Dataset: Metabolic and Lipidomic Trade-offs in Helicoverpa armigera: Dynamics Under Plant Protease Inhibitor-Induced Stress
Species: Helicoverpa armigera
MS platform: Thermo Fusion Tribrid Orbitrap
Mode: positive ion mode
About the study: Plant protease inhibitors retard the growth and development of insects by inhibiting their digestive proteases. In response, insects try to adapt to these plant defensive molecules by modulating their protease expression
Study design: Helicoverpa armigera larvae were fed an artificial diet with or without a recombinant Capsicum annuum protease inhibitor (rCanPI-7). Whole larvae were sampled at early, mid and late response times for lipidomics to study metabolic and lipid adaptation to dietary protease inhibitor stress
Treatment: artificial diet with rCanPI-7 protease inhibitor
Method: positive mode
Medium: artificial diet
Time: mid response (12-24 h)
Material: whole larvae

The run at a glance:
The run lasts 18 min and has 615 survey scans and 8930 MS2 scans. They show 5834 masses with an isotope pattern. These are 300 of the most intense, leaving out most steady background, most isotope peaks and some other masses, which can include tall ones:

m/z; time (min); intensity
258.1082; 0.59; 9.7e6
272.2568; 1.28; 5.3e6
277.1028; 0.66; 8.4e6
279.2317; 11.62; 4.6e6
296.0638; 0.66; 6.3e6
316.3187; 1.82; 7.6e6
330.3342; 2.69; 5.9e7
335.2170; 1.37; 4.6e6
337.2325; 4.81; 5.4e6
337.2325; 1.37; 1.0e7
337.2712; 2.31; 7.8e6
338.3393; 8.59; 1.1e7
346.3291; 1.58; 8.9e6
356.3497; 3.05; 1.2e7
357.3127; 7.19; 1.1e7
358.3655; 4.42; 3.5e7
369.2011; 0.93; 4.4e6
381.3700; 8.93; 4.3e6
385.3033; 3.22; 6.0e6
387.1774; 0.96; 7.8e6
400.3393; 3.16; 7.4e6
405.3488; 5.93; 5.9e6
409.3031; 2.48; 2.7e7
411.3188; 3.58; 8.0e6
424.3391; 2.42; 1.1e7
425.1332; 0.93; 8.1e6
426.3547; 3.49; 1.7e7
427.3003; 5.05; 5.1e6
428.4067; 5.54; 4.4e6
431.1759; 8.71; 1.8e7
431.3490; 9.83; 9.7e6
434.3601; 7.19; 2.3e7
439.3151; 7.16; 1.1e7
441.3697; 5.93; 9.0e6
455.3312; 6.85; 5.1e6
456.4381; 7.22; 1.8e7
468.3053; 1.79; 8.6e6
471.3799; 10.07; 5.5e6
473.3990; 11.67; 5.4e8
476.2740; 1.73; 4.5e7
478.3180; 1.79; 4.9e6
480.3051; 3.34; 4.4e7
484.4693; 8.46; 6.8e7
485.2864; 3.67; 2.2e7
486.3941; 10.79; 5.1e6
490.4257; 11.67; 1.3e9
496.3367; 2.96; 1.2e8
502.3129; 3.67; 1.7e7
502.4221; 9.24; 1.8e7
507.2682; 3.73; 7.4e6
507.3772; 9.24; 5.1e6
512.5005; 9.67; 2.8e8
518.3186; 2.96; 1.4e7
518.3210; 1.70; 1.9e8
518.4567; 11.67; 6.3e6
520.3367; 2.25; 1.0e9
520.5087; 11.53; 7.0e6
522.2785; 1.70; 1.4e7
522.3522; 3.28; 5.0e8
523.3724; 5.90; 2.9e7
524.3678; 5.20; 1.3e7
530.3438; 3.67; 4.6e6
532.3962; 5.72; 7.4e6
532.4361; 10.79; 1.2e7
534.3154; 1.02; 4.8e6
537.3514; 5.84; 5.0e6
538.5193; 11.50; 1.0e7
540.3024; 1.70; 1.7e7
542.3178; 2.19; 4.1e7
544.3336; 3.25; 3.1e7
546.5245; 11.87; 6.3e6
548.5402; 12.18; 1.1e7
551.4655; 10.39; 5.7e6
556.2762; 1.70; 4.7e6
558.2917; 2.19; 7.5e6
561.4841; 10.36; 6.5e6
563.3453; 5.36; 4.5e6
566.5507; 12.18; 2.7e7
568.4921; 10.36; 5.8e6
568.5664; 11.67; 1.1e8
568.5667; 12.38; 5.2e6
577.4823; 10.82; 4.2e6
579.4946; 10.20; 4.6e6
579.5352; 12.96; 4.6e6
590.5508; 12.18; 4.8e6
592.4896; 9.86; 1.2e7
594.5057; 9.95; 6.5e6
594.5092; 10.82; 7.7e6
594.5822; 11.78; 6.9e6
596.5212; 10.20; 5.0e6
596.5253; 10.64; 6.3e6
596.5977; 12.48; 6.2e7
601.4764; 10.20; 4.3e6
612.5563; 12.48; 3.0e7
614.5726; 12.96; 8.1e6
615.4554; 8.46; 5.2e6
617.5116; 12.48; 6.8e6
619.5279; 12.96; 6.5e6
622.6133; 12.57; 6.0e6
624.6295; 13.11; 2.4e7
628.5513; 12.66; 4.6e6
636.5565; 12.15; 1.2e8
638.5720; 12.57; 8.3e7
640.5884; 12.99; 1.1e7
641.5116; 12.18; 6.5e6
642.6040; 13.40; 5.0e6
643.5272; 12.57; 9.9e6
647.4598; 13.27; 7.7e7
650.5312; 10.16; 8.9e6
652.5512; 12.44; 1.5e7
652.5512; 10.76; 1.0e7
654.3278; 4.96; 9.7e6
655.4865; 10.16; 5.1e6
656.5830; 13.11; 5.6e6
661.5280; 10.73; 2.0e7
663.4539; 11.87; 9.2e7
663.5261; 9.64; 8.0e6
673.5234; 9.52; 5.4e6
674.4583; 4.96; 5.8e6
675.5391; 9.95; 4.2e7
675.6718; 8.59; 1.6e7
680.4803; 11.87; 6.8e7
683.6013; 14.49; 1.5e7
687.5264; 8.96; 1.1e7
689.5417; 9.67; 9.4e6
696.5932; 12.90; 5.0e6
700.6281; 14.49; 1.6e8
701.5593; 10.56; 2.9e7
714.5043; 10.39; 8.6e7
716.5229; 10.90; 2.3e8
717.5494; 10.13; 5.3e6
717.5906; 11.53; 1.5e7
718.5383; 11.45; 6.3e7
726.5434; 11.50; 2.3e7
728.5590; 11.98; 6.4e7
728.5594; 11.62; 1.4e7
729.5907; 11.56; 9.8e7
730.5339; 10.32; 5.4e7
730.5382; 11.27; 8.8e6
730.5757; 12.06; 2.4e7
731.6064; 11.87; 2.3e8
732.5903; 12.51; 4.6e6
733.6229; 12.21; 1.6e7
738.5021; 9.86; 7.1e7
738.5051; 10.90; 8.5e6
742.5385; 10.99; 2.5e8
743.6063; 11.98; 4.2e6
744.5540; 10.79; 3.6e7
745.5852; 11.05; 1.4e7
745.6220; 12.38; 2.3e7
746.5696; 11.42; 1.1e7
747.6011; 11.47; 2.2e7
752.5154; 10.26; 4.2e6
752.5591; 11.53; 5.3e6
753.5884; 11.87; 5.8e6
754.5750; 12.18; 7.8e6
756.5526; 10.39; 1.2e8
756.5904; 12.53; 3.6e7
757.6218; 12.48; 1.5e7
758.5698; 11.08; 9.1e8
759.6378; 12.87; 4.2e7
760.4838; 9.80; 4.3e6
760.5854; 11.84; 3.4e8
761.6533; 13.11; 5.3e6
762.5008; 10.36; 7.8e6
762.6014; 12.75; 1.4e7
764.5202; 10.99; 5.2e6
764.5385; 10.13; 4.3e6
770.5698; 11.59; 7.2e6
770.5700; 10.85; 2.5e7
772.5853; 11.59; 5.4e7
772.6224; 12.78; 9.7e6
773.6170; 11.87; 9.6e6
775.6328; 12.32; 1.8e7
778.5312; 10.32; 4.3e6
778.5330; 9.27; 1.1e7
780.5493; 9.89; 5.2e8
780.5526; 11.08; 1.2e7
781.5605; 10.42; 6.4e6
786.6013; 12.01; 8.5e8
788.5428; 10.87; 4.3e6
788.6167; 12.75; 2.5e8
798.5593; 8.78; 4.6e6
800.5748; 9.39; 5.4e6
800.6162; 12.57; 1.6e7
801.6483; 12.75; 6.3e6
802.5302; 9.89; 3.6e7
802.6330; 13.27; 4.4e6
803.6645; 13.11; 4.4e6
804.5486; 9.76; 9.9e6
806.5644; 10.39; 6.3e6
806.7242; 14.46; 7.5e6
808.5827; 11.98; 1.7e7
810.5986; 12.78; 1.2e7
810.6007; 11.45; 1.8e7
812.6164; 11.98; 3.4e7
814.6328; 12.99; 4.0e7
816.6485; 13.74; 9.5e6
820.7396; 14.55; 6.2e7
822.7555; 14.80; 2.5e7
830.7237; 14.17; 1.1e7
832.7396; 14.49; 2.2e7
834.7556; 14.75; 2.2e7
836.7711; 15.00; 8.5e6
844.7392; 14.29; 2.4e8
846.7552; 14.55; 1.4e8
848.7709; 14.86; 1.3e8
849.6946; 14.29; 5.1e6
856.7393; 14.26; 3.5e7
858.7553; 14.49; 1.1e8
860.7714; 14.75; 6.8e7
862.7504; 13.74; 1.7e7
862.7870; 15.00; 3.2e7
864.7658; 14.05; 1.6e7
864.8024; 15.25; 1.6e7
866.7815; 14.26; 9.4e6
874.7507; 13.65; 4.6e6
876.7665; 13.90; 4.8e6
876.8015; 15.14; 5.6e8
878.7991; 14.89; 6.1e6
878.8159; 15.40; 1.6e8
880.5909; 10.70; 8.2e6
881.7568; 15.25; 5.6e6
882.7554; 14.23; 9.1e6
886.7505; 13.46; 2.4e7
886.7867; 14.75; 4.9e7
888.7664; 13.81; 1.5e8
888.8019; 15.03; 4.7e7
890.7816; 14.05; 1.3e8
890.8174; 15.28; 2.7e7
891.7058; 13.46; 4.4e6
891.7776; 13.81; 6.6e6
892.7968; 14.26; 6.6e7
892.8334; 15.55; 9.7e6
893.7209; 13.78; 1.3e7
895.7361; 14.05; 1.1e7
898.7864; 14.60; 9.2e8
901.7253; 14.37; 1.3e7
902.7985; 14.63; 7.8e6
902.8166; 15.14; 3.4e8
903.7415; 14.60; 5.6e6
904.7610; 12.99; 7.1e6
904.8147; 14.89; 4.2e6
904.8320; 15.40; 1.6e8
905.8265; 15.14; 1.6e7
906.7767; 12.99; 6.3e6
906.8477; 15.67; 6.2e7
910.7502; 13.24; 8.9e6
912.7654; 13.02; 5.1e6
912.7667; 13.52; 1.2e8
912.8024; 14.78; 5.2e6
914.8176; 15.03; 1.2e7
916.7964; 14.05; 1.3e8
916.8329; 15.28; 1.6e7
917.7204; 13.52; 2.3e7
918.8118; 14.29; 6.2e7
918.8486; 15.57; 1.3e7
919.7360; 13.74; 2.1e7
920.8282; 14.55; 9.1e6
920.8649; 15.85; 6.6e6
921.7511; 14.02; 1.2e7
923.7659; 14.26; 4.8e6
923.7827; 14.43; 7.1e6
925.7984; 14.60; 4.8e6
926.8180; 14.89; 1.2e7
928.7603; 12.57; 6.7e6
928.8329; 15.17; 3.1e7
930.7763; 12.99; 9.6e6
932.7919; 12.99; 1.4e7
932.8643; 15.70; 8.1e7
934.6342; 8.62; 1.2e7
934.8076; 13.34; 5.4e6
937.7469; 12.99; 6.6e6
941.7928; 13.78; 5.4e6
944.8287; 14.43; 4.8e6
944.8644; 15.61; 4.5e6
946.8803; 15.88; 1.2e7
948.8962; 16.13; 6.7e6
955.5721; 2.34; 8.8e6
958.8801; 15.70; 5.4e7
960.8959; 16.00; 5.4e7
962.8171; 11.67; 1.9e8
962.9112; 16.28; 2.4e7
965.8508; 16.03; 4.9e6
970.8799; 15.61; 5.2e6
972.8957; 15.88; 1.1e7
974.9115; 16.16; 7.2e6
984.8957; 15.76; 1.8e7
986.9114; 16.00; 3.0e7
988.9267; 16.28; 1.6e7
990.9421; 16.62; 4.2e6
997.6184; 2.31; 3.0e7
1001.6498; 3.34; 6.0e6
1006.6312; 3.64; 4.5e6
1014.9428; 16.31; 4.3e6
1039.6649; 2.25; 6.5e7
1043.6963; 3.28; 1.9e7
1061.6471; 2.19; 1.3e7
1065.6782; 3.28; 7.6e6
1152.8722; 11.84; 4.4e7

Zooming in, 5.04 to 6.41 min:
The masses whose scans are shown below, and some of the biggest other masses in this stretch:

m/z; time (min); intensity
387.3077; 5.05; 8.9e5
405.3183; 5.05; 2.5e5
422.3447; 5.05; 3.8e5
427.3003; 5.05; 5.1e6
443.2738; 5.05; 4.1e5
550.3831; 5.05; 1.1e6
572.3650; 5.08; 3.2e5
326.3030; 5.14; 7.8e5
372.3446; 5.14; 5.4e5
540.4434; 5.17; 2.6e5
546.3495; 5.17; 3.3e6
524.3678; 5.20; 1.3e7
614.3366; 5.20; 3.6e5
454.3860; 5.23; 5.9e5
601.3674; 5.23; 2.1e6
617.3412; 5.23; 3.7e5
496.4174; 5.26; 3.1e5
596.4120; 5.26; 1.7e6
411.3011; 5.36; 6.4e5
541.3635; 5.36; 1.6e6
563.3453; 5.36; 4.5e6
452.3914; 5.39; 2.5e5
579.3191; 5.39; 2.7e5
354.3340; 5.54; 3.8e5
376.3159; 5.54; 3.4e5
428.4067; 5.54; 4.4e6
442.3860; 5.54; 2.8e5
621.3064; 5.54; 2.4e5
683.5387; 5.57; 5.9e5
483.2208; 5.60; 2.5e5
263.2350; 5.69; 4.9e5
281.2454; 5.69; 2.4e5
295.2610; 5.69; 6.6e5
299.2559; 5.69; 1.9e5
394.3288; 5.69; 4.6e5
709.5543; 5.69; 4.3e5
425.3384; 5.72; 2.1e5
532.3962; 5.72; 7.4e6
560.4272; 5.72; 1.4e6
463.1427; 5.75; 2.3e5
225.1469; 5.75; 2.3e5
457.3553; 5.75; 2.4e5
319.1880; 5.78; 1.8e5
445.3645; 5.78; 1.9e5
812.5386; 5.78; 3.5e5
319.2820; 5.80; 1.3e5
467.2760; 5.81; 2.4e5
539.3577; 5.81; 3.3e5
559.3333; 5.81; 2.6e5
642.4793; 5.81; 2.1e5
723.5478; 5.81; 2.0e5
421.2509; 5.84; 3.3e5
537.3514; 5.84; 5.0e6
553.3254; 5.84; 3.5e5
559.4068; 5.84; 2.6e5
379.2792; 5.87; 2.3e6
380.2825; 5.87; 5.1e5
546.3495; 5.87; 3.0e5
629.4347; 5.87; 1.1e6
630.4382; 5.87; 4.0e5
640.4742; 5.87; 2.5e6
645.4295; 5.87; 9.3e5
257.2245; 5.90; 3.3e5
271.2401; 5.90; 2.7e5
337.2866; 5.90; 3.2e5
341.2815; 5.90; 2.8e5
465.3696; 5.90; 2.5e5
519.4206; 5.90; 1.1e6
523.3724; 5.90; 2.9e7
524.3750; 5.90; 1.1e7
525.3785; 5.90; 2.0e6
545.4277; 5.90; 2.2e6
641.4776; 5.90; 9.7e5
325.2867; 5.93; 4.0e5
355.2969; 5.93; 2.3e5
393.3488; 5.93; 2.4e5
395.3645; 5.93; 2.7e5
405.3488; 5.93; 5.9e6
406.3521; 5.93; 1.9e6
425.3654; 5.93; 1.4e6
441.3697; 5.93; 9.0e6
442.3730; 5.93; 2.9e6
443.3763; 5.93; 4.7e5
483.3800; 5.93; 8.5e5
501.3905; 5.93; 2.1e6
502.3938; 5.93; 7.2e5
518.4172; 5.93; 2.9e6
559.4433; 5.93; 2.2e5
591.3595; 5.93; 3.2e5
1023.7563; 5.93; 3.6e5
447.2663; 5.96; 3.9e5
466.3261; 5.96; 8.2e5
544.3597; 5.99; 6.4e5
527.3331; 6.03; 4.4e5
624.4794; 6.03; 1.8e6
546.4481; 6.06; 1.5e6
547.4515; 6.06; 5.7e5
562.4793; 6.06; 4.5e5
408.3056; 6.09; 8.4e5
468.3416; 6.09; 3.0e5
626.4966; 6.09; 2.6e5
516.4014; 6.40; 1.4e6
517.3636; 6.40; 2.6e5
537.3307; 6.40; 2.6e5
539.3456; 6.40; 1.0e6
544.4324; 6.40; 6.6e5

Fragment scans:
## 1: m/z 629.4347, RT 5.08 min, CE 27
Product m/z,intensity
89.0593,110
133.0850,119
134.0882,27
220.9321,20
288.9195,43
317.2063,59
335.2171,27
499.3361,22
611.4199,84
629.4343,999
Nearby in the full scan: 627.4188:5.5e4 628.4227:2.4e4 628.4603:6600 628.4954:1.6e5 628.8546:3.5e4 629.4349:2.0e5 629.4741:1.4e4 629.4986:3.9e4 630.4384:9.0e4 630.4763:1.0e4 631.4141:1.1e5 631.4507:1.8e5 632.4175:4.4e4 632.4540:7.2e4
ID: Ion formula probably C36H62NaO7+. Another ion of the same compound would help confirm this.
Peaks:
317.2063 C18H30NaO3+
499.3361 C29H48NaO5+
611.4199 C36H60NaO6+ loss of H2O
629.4343 C36H62NaO7+ precursor

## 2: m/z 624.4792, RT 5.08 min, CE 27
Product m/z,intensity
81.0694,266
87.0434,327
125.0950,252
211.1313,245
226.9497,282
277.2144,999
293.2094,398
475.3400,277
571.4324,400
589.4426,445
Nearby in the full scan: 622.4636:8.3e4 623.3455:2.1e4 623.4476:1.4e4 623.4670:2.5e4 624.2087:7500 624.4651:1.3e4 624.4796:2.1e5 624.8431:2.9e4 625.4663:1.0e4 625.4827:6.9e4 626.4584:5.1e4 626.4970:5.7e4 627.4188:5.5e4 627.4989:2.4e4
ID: Ion formula C36H66NO7+; adduct and structure open. A better scan would help confirm this.
Peaks:
81.0694 C6H9+
87.0434 C4H7O2+
125.0950 C8H13O+
211.1313 C12H19O3+
277.2144 C18H29O2+
293.2094 C18H29O3+
571.4324 C36H59O5+ loss of 2 H2O + NH3
589.4426 C36H61O6+ loss of H2O + NH3

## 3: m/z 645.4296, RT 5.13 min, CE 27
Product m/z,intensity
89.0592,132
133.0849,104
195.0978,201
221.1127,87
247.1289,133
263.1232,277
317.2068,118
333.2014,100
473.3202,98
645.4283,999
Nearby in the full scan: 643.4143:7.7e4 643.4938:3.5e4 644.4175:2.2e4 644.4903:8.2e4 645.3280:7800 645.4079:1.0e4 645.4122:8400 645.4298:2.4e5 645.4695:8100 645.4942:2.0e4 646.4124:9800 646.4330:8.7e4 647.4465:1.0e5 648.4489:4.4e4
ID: Ion formula probably C36H62NaO8+.
Peaks:
195.0978 C9H16NaO3+
221.1127 C11H18NaO3+
247.1289 C13H20NaO3+
263.1232 C13H20NaO4+
645.4283 C36H62NaO8+ precursor

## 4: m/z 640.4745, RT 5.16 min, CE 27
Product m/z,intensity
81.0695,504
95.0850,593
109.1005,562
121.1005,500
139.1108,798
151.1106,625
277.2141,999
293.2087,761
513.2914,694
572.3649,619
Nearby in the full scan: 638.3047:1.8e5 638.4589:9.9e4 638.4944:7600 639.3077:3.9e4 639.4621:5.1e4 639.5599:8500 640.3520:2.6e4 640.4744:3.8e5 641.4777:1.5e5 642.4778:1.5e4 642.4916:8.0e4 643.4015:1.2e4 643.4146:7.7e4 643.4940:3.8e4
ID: Ion formula probably C36H66NO8+.
Peaks:
81.0695 C6H9+
95.0850 C7H11+
109.1005 C8H13+
121.1005 C9H13+
139.1108 C9H15O+
151.1106 C10H15O+
277.2141 C18H29O2+
293.2087 C18H29O3+

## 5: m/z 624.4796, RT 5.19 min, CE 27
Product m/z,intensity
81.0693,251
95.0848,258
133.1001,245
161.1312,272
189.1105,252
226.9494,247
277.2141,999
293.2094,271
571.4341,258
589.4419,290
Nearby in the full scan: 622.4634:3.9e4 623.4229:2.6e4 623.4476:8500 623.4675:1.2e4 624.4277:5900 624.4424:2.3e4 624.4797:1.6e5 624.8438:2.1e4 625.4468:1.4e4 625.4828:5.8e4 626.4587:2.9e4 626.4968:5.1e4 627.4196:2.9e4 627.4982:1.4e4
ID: C36H66NO7+; most likely C36H62O7 as [M+NH4]+. No structure assigned. A better scan would help confirm this.
Peaks:
81.0693 C6H9+
95.0848 C7H11+
133.1001 C10H13+
161.1312 C12H17+
189.1105 C9H17O4+
277.2141 C18H29O2+
293.2094 C18H29O3+
571.4341 C36H59O5+ loss of 2 H2O + NH3
589.4419 C36H61O6+ loss of H2O + NH3

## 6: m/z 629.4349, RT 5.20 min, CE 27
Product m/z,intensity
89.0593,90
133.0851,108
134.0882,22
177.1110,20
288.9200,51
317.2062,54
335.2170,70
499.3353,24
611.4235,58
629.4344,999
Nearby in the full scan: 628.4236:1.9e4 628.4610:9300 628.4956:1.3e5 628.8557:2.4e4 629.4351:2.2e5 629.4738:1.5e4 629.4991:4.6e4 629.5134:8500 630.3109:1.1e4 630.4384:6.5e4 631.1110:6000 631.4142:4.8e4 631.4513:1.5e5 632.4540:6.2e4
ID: Ion formula probably C36H62NaO7+. Another ion of the same compound would help confirm this.
Peaks:
317.2062 C18H30NaO3+
499.3353 C29H48NaO5+
611.4235 C36H60NaO6+ loss of H2O
629.4344 C36H62NaO7+ precursor

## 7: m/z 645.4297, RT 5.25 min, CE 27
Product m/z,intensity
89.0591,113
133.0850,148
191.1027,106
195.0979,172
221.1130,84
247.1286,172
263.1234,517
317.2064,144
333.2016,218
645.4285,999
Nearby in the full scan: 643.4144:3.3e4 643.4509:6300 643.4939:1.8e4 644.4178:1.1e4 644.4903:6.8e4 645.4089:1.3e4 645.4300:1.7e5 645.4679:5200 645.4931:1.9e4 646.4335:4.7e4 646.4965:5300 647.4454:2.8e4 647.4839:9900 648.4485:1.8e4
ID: Ion formula probably C36H62NaO8+.
Peaks:
191.1027 C10H16NaO2+
195.0979 C9H16NaO3+
221.1130 C11H18NaO3+
247.1286 C13H20NaO3+
263.1234 C13H20NaO4+
317.2064 C18H30NaO3+
645.4285 C36H62NaO8+ precursor

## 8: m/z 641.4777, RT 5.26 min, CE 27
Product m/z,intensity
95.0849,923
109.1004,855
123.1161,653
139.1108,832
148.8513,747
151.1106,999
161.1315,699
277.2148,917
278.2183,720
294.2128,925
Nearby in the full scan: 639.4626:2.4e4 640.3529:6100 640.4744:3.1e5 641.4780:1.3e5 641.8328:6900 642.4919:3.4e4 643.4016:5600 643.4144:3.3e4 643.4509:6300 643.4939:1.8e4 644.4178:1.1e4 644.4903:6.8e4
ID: Ion formula probably C33H69O11+. This spectrum alone may not be enough to confirm it.
Peaks:
95.0849 C7H11+
109.1004 C8H13+
123.1161 C9H15+
139.1108 C9H15O+
151.1106 C10H15O+
161.1315 C12H17+
277.2148 C18H29O2+
Possible structures for C33H68O11 [M+H]+ (probability):
C13-Alcohol-10-ethoxylate, CCCCCCCCCCCCCOCCOCCOCCOCCOCCOCCOCCOCCOCCOCCO: 22%
CC(C)CCCCCCCCCCOCCOCCOCCOCCOCCOCCOCCOCCOCCOCCO: 4%
other: 74%

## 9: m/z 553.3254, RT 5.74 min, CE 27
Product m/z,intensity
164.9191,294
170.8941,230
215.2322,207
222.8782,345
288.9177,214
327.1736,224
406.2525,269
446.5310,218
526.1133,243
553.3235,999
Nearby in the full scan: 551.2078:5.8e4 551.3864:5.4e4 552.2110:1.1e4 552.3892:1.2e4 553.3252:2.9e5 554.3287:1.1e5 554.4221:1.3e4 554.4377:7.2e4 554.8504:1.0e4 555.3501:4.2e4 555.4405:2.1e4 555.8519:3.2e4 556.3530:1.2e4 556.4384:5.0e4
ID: Ion formula probably C32H50KO5+. Another ion of the same compound would help confirm this. Much of the strong signal is not assigned to this ion.

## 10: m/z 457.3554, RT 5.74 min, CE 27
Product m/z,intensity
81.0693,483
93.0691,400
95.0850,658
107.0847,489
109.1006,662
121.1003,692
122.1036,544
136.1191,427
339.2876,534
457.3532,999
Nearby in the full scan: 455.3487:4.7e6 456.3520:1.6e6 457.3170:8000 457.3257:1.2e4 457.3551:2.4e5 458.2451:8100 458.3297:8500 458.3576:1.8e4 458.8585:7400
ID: Fragments with one fitting formula: 121.1003 C9H13+, 109.1006 C8H13+, 107.0847 C8H11+, 95.0850 C7H11+, 81.0693 C6H9+. Formula: undetermined. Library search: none.

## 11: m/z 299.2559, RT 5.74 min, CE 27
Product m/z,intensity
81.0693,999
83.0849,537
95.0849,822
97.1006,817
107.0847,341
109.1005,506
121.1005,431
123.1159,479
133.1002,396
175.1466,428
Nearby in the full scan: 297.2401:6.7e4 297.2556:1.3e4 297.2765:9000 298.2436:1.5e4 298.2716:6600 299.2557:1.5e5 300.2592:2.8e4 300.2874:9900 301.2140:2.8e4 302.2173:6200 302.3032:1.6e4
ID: C18H35O3+; most likely C18H34O3 as [M+H]+. No structure assigned.
Peaks:
81.0693 C6H9+
83.0849 C6H11+
95.0849 C7H11+
97.1006 C7H13+
107.0847 C8H11+
109.1005 C8H13+
121.1005 C9H13+
123.1159 C9H15+
133.1002 C10H13+

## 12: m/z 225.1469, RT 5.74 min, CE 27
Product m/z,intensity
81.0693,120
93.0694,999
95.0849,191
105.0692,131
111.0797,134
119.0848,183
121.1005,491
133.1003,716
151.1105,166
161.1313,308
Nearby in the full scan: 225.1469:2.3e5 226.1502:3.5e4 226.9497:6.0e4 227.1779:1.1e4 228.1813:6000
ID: C13H21O3+; most likely C13H20O3 as [M+H]+. No structure assigned.
Peaks:
81.0693 C6H9+
93.0694 C7H9+
95.0849 C7H11+
105.0692 C8H9+
111.0797 C7H11O+
119.0848 C9H11+
121.1005 C9H13+
133.1003 C10H13+ loss of C3H8O3
151.1105 C10H15O+ loss of C3H6O2
161.1313 C12H17+ loss of CH2O2 + H2O

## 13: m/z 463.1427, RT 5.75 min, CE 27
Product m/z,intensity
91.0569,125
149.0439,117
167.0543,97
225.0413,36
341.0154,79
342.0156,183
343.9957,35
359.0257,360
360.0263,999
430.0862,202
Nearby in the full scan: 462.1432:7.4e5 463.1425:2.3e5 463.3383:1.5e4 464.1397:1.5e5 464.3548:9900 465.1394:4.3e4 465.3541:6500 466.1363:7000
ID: Likely siloxane background ion. A better scan would help confirm this.

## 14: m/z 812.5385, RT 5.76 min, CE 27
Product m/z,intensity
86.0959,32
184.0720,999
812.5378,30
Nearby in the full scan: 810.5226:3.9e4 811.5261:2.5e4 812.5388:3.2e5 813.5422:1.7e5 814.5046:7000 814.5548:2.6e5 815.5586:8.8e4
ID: Probably PC 36:5;O2, C44H78NO10P, as [M+H]+.
Peaks:
184.0720 C5H15NO4P+
812.5378 C44H79NO10P+ precursor

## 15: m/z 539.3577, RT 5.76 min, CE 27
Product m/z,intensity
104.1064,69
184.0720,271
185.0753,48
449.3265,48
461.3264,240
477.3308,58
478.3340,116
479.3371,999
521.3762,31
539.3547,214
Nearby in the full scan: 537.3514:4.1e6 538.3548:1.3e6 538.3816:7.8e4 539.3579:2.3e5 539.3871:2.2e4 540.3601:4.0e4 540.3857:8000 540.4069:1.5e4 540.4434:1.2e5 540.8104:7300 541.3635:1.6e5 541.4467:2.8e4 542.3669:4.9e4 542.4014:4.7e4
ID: Neutral losses: C2H4O2 to 479.3371. Fragments with one fitting formula: 104.1064 C5H14NO+. Formula: undetermined. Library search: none.

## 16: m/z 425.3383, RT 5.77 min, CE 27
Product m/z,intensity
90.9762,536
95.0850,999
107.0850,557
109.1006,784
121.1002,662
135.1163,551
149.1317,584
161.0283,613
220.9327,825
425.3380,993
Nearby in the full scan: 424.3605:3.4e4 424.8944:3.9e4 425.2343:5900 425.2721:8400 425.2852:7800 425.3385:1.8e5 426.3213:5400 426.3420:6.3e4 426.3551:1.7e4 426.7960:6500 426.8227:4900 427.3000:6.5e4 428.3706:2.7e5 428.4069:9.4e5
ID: Ion formula probably C29H45O2+.
Peaks:
95.0850 C7H11+
107.0850 C8H11+
109.1006 C8H13+
121.1002 C9H13+
135.1163 C10H15+
149.1317 C11H17+
425.3380 C29H45O2+ precursor

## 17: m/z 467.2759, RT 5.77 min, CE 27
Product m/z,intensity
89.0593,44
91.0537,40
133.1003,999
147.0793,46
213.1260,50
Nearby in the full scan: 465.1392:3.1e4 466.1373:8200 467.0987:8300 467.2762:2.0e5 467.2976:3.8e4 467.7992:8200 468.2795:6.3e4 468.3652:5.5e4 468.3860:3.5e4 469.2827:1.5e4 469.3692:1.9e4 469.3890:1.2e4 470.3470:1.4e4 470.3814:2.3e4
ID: Fragments with one fitting formula: 133.1003 C10H13+. Tentative formulas, best first: C22H44O8P+ 0.40; C24H39N2O7+ 0.27. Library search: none.

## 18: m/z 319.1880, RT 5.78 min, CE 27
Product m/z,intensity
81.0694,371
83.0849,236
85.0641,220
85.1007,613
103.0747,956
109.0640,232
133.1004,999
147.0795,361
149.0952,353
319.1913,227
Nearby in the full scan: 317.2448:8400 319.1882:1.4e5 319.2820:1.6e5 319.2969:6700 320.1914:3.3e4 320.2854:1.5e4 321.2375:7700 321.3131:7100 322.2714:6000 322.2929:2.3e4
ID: C19H27O4+; most likely C19H26O4 as [M+H]+. No structure assigned. The spectrum may be mixed.
Peaks:
81.0694 C6H9+
83.0849 C6H11+
85.0641 C5H9O+
85.1007 C6H13+
103.0747 C5H11O2+
109.0640 C7H9O+
133.1004 C10H13+
147.0795 C10H11O+
149.0952 C10H13O+
319.1913 C19H27O4+ precursor

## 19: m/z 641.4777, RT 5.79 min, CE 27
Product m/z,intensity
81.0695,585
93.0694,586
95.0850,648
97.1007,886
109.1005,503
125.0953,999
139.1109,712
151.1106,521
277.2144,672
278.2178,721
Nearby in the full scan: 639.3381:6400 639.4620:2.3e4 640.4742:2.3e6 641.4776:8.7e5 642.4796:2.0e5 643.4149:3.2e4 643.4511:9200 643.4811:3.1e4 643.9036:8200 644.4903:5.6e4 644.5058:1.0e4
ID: Fragments with one fitting formula: 109.1005 C8H13+, 97.1007 C7H13+, 95.0850 C7H11+, 93.0694 C7H9+, 81.0695 C6H9+. Formula: undetermined. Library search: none.

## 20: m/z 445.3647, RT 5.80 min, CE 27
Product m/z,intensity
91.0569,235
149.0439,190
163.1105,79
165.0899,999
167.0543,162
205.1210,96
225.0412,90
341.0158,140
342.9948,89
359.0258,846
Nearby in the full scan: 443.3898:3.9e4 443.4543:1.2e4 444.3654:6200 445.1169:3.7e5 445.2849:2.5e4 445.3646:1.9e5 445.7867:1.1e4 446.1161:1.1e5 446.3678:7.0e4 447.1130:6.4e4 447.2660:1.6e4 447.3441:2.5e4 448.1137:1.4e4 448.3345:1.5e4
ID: Ion formula probably C29H49O3+. Much of the strong signal is not assigned to this ion. The spectrum may be mixed.

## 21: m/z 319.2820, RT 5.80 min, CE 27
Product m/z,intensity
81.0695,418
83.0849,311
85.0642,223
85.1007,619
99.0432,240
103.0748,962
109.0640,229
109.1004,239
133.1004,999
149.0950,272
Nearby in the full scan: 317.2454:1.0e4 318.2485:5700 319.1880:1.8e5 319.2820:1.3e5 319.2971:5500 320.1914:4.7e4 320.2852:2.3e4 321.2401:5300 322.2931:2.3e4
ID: Ion formula probably C18H39O4+. The spectrum may be mixed.
Peaks:
81.0695 C6H9+
83.0849 C6H11+
85.0642 C5H9O+
85.1007 C6H13+
99.0432 C5H7O2+
103.0748 C5H11O2+
109.0640 C7H9O+
109.1004 C8H13+
133.1004 C10H13+

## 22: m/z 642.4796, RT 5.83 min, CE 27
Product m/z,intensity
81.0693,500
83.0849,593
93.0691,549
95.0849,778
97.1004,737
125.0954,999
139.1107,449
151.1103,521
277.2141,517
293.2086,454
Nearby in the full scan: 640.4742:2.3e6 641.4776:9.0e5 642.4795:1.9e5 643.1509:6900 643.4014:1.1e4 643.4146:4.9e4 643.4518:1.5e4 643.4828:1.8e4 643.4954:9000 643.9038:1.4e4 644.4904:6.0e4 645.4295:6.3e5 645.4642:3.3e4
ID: Fragments with one fitting formula: 97.1004 C7H13+, 95.0849 C7H11+, 93.0691 C7H9+, 83.0849 C6H11+, 81.0693 C6H9+. Formula: undetermined. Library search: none.

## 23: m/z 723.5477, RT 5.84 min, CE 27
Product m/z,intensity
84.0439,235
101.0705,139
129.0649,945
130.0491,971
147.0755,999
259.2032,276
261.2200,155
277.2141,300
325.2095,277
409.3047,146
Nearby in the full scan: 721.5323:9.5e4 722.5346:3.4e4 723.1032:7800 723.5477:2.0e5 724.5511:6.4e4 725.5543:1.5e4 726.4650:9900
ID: Fragments with one fitting formula: 130.0491 C5H8NO3+, 101.0705 C4H9N2O+, 84.0439 C4H6NO+. Possible markers: 84.0439 (glutamate or glutamine fragment). Formula: undetermined. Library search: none.

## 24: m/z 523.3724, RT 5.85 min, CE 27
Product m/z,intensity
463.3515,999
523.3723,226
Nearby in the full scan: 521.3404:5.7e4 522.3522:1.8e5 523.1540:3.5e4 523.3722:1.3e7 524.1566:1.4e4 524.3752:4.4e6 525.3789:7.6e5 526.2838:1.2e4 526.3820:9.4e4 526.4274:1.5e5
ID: C32H52NaO4+; most likely C32H52O4 as [M+Na]+. No structure assigned. A better scan would help confirm this.
Peaks:
463.3515 C30H48NaO2+ loss of C2H4O2
523.3723 C32H52NaO4+ precursor

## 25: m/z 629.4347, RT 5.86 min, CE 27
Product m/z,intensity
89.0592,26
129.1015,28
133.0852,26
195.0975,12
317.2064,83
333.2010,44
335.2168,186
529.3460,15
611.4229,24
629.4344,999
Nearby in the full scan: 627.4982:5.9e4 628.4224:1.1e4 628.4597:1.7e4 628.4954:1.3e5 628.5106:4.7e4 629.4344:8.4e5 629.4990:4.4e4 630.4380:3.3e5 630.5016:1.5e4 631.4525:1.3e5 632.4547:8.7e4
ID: Neutral losses: H2O to 611.4229. Fragments with one fitting formula: 89.0592 C4H9O2+. Tentative formulas, best first: C33H61N2O9+ 0.30. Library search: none.

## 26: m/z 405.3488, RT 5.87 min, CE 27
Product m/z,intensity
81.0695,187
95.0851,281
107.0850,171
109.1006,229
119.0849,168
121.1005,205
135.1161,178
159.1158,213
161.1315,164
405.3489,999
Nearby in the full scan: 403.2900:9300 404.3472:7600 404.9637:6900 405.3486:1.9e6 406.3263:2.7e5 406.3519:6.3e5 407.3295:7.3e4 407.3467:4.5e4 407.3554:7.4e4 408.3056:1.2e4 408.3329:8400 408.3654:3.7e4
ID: Ion formula probably C30H45+.
Peaks:
81.0695 C6H9+
95.0851 C7H11+
107.0850 C8H11+
109.1006 C8H13+
119.0849 C9H11+
121.1005 C9H13+
135.1161 C10H15+
159.1158 C12H15+
161.1315 C12H17+
405.3489 C30H45+ precursor

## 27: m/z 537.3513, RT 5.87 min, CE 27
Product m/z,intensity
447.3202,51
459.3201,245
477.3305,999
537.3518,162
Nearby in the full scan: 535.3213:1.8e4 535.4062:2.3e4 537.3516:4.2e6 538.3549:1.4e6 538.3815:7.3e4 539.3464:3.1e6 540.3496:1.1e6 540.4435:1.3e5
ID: Comes out with scan 9, and the two masses fit one molecule, C32H50O5, as [M+K]+ there and [M+Na]+ here. The ion is then C32H50NaO5+.
Peaks:
477.3305 C30H46NaO3+ loss of C2H4O2
537.3518 C32H50NaO5+ precursor
Possible structures for C32H50O5 [M+Na]+ (probability):
Alisol B 23-acetate, CC(=O)OC(CC(C)C1=C2CC(O)C3C4(C)CCC(=O)C(C)(C)C4CCC3(C)C2(C)CC1)C1OC1(C)C: 37%
Integracide B, C=C(CCC(C)C1CC=C2C3=C(C(O)C(OC(C)=O)C21C)C1(C)CC(O)C(O)C(C)(C)C1CC3)C(C)C: 9%
other: 54%

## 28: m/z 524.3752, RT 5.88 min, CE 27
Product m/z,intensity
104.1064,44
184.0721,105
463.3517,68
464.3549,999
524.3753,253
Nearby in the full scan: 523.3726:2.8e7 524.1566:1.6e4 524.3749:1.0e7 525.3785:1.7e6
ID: Ion formula C32H52NaO4+; adduct and structure open. What was isolated is the M+1 isotope of that ion.

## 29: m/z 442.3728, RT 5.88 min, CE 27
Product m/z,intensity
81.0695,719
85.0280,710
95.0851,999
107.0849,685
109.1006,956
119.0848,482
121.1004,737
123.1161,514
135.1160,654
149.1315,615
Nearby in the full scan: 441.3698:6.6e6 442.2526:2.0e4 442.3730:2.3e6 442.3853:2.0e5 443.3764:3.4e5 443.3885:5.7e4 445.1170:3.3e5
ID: Ion formula C30H49O2+; adduct and structure open. Class: Prenol lipids. What was isolated is the M+1 isotope of that ion.

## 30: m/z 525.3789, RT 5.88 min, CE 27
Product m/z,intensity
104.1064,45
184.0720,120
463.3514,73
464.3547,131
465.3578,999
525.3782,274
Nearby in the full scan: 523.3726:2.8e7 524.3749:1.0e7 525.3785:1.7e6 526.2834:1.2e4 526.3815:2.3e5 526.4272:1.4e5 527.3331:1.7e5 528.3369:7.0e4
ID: Ion formula probably C32H52NaO4+. What was isolated is the M+2 isotope of that ion.

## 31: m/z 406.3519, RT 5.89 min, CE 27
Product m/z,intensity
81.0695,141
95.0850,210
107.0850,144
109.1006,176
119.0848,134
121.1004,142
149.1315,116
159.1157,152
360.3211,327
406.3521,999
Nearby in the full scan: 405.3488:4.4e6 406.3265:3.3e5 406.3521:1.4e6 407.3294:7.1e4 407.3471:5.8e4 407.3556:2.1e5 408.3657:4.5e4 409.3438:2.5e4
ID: Ion formula probably C30H45+. What was isolated is the M+1 isotope of that ion.

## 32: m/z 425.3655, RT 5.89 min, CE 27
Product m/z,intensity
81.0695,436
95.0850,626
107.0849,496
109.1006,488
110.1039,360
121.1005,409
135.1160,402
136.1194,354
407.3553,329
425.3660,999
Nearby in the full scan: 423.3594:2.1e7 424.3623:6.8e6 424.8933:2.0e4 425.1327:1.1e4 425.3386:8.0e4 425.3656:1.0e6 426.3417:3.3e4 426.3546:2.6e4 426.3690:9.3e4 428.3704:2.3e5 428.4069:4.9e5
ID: Neutral losses: H2O to 407.3553. Fragments with one fitting formula: 135.1160 C10H15+, 121.1005 C9H13+, 109.1006 C8H13+, 107.0849 C8H11+, 95.0850 C7H11+, 81.0695 C6H9+. Tentative formulas, best first: C26H49O4+ 0.28. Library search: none.

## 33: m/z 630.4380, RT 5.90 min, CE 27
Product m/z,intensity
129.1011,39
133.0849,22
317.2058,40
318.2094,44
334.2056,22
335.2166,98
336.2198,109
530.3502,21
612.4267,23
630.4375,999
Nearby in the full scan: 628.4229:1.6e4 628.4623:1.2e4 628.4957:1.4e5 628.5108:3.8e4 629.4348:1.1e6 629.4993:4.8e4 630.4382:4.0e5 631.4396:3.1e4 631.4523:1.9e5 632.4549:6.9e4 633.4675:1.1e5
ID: Neutral losses: H2O to 612.4267. Formula: undetermined. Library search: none.

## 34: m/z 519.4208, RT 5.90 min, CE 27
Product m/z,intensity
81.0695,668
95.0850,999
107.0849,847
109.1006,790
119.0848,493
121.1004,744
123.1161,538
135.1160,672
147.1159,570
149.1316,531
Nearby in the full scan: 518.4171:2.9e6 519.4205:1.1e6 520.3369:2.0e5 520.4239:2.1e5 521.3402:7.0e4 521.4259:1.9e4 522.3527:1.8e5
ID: C32H56NO4+; most likely C32H52O4 as [M+NH4]+. No structure assigned. What was isolated is the M+1 isotope of that ion.

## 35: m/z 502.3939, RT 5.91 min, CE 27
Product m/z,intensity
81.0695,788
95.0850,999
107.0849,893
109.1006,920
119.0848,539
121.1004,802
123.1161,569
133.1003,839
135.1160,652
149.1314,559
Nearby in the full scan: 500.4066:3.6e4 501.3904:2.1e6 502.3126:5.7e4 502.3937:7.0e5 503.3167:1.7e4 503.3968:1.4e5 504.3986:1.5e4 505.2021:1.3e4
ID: Ion formula probably C32H53O4+. What was isolated is the M+1 isotope of that ion.

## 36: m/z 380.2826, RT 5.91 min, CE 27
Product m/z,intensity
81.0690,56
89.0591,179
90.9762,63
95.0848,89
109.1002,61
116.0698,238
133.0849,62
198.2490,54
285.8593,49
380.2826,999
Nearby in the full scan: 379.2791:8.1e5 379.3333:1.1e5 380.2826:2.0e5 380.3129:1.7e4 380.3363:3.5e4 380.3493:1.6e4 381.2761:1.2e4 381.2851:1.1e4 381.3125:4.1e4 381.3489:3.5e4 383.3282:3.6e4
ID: Fragments with one fitting formula: 116.0698 C5H10NO2+, 95.0848 C7H11+, 89.0591 C4H9O2+. Possible markers: 89.0591 (polyethylene glycol unit). Formula: undetermined. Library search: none.

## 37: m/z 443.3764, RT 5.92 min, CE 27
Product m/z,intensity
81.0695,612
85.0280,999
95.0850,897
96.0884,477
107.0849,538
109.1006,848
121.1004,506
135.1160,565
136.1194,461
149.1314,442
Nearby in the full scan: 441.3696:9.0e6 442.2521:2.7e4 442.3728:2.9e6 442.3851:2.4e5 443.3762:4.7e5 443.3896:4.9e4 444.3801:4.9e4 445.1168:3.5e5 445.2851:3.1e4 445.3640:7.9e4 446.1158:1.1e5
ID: Fragments with one fitting formula: 149.1314 C11H17+, 135.1160 C10H15+, 121.1004 C9H13+, 109.1006 C8H13+, 107.0849 C8H11+, 95.0850 C7H11+, 85.0280 C4H5O2+, 81.0695 C6H9+. Tentative formulas, best first: C26H51O5+ 0.35. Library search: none.

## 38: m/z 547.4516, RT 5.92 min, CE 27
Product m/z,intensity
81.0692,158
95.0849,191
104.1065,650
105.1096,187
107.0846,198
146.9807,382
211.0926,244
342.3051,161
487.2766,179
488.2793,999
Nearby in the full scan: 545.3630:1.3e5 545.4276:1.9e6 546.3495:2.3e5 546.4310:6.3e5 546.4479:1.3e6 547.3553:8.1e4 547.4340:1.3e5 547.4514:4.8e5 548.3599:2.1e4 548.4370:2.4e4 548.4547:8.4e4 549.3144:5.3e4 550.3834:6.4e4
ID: Fragments with one fitting formula: 104.1065 C5H14NO+, 95.0849 C7H11+, 81.0692 C6H9+. Possible markers: 104.1065 (choline). Formula: undetermined. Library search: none.

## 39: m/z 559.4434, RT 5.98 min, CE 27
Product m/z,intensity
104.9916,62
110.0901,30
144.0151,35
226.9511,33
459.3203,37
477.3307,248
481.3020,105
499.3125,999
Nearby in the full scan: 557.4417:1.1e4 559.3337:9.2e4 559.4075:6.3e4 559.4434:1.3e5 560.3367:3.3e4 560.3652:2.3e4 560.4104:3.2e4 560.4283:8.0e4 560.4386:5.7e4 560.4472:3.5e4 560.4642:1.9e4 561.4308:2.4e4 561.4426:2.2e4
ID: Ion formula probably C34H59N2O4+. Another ion of the same compound would help confirm this. Much of the strong signal is not assigned to this ion. The spectrum may be mixed.

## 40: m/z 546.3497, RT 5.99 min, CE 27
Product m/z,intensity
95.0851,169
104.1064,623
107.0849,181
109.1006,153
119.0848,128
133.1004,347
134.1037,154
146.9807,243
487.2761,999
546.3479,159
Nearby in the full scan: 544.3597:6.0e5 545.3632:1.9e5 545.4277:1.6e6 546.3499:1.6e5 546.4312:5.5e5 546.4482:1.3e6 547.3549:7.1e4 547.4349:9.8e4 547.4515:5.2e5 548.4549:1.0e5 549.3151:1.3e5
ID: Probably LPC 18:0, C26H54NO7P, as [M+Na]+. A better scan would help confirm this. The spectrum may be mixed.
Peaks:
95.0851 C7H11+
104.1064 C5H14NO+
107.0849 C8H11+
109.1006 C8H13+
119.0848 C9H11+
133.1004 C10H13+
146.9807 C2H5NaO4P+
487.2761 C23H45NaO7P+ loss of C3H9N
546.3479 C26H54NNaO7P+ precursor

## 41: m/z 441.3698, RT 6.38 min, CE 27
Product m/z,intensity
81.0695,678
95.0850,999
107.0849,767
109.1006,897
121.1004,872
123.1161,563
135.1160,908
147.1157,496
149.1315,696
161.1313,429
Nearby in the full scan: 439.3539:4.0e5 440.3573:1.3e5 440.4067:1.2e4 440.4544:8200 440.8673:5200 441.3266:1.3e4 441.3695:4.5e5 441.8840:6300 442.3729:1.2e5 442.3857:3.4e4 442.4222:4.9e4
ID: Ion formula C30H49O2+; adduct and structure open. Class: Prenol lipids.
Peaks:
81.0695 C6H9+
95.0850 C7H11+
107.0849 C8H11+
109.1006 C8H13+
121.1004 C9H13+
123.1161 C9H15+
135.1160 C10H15+
147.1157 C11H15+
149.1315 C11H17+
161.1313 C12H17+
Possible structures for C30H48O2 [M+H]+ (probability):
allobetulone, CC1(C)CCC23CCC4(C)C(CCC5C6(C)CCC(=O)C(C)(C)C6CCC54C)C2C1OC3: 8%
Betulinaldehyde, C=C(C)C1CCC2(C=O)CCC3(C)C(CCC4C5(C)CCC(O)C(C)(C)C5CCC43C)C12: 4%
CC1(C)CCC23CCC4(C)C(CCC5C6(C)C(=O)CCC(C)(C)C6CCC54C)C2C1OC3: 4%
C=C(C=O)C1CCC2(C)CCC3(C)C(CCC4C5(C)CCC(O)C(C)(C)C5CCC43C)C12: 3%
other: 81%

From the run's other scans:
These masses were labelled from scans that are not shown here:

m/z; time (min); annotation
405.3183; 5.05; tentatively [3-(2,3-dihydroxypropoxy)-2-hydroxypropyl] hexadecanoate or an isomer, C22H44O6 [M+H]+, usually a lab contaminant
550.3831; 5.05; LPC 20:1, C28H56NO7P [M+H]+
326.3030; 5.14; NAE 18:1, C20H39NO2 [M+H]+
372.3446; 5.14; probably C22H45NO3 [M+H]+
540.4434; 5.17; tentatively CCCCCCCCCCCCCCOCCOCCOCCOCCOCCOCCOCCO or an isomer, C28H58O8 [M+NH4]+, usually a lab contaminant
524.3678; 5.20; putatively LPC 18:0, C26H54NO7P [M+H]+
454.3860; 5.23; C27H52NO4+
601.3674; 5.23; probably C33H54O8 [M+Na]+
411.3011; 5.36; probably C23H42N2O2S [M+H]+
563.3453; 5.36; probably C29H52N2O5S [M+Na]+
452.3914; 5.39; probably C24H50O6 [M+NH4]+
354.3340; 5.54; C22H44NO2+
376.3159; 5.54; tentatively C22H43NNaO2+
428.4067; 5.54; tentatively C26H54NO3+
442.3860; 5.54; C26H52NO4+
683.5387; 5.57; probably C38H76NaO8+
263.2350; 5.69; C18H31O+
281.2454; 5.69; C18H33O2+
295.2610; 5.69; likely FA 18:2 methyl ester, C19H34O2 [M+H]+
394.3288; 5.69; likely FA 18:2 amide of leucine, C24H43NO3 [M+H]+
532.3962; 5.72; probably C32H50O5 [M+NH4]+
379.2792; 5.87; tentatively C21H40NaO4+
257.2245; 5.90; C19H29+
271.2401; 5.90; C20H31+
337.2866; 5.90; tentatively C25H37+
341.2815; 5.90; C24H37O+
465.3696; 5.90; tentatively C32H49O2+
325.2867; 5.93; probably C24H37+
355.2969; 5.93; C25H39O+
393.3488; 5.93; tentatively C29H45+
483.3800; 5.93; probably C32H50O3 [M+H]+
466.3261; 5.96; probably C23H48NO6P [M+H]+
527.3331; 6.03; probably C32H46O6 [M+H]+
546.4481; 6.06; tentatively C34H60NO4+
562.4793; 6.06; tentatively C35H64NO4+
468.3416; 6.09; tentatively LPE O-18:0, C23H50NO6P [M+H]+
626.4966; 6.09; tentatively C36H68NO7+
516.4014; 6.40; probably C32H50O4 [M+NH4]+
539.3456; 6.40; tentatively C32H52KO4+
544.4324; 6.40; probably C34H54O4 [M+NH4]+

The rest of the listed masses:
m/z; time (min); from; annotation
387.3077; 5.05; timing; probably [M+H-H2O]+ of the molecule that gives 405.3183 (C22H44O6), usually a lab contaminant
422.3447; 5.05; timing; probably [M+NH4]+ of the molecule that gives 405.3183 (C22H44O6), usually a lab contaminant
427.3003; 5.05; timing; probably [M+Na]+ of the molecule that gives 405.3183 (C22H44O6), usually a lab contaminant
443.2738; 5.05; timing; probably [M+K]+ of the molecule that gives 405.3183 (C22H44O6), usually a lab contaminant
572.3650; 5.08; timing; probably [M+Na]+ of the molecule that gives 550.3831 (LPC 20:1)
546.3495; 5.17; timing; probably [M+Na]+ of the molecule that gives 524.3678 (putatively LPC 18:0)
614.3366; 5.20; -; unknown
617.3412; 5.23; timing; probably [M+K]+ of the molecule that gives 601.3674 (C33H54O8)
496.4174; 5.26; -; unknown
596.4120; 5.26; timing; probably [M+NH4]+ of the molecule that gives 601.3674 (C33H54O8)
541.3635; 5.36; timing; probably [M+H]+ of the molecule that gives 563.3453 (C29H52N2O5S)
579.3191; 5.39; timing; probably [M+K]+ of the molecule that gives 563.3453 (C29H52N2O5S)
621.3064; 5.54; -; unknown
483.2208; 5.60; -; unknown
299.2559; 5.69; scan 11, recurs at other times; probably C18H34O3 [M+H]+ (perhaps background, or a peak's tail)
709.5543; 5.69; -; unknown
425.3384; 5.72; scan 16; tentatively C29H45O2+
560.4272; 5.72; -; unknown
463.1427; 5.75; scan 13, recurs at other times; probably a siloxane background ion (perhaps background, or a peak's tail)
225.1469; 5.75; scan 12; probably C13H20O3 [M+H]+
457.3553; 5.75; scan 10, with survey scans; probably an isotope peak of 455.3488
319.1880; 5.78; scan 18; probably C19H26O4 [M+H]+ (the spectrum may be mixed)
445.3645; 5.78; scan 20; tentatively C29H49O3+ (the spectrum may be mixed)
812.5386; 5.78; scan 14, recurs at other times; likely PC 36:5;O2, C44H78NO10P [M+H]+ (perhaps background, or a peak's tail)
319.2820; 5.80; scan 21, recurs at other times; tentatively C18H39O4+ (the spectrum may be mixed) (perhaps background, or a peak's tail)
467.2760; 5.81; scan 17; unknown
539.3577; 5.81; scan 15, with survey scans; probably an isotope peak of 537.3514
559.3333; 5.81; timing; probably [M+2Na-H]+ of the molecule that gives 537.3514 (tentatively C32H50O5)
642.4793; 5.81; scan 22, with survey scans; probably an isotope peak of 640.4742
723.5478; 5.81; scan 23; unknown
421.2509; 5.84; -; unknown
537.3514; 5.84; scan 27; tentatively C32H50NaO5+, which with 553.3254 and 559.3333 fits [M+Na]+ of C32H50O5
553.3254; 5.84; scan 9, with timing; probably [M+K]+ of the molecule that gives 537.3514 (tentatively C32H50O5)
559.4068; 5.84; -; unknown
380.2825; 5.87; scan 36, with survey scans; probably an isotope peak of 379.2792
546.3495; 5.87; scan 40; likely LPC 18:0, C26H54NO7P [M+Na]+ (the spectrum may be mixed)
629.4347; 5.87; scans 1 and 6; tentatively C36H62NaO7+
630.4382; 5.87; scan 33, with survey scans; probably an isotope peak of 629.4347
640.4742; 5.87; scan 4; tentatively C36H66NO8+
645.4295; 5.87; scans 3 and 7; tentatively C36H62NaO8+
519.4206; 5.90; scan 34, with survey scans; probably an isotope peak of 518.4172
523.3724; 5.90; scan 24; probably C32H52O4 [M+Na]+
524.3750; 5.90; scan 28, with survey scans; probably an isotope peak of 523.3724
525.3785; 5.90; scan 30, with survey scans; probably an isotope peak of 523.3724
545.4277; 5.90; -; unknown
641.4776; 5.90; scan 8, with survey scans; probably an isotope peak of 640.4742, and not the ion that its scan alone suggests
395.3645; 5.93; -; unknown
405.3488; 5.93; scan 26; tentatively C30H45+
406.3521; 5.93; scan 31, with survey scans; probably an isotope peak of 405.3488
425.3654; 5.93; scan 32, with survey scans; probably an isotope peak of 423.3593
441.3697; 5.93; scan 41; C30H49O2+
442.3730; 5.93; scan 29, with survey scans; probably an isotope peak of 441.3697
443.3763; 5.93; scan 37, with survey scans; probably an isotope peak of 441.3697
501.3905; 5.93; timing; probably [M+H]+ of the molecule that gives 523.3724 (C32H52O4)
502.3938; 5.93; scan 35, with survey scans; probably an isotope peak of 501.3905
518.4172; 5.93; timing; probably [M+NH4]+ of the molecule that gives 523.3724 (C32H52O4)
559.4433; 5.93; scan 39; tentatively C34H59N2O4+ (the spectrum may be mixed)
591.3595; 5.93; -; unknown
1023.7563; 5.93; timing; probably [2M+Na]+ of the molecule that gives 523.3724 (C32H52O4)
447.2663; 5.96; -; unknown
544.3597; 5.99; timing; probably [M+NH4]+ of the molecule that gives 527.3331 (C32H46O6)
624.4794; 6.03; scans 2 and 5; probably C36H62O7 [M+NH4]+
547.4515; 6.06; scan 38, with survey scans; probably an isotope peak of 546.4481
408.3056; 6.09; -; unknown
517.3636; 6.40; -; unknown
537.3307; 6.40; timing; probably [M+K]+ of the molecule that gives 516.4014 (C32H50O4)

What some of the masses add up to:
- At 5.05 min, 2 masses probably come from one molecule, LPC 20:1 (C28H56NO7P): 550.3831 [M+H]+ and 572.3650 [M+Na]+.
- At 5.05 min, 5 masses probably come from one molecule, tentatively [3-(2,3-dihydroxypropoxy)-2-hydroxypropyl] hexadecanoate or an isomer (C22H44O6), usually a lab contaminant: 405.3183 [M+H]+, 427.3003 [M+Na]+, 422.3447 [M+NH4]+, 443.2738 [M+K]+ and 387.3077 [M+H-H2O]+.
- At 5.20 min, 2 masses probably come from one molecule, putatively LPC 18:0 (C26H54NO7P): 524.3678 [M+H]+ and 546.3495 [M+Na]+.
- At 5.23 min, 3 masses probably come from one molecule, C33H54O8: 601.3674 [M+Na]+, 596.4120 [M+NH4]+ and 617.3412 [M+K]+.
- At 5.36 min, 3 masses probably come from one molecule, C29H52N2O5S: 563.3453 [M+Na]+, 541.3635 [M+H]+ and 579.3191 [M+K]+.
- At 5.84 min, 3 masses probably come from one molecule, C32H50O5: 537.3514 [M+Na]+, 553.3254 [M+K]+ and 559.3333 [M+2Na-H]+.
- At 5.90 min, 4 masses probably come from one molecule, C32H52O4: 523.3724 [M+Na]+, 501.3905 [M+H]+, 518.4172 [M+NH4]+ and 1023.7563 [2M+Na]+.
- At 6.03 min, 2 masses probably come from one molecule, C32H46O6: 527.3331 [M+H]+ and 544.3597 [M+NH4]+.
- At 6.40 min, 2 masses probably come from one molecule, C32H50O4: 516.4014 [M+NH4]+ and 537.3307 [M+K]+.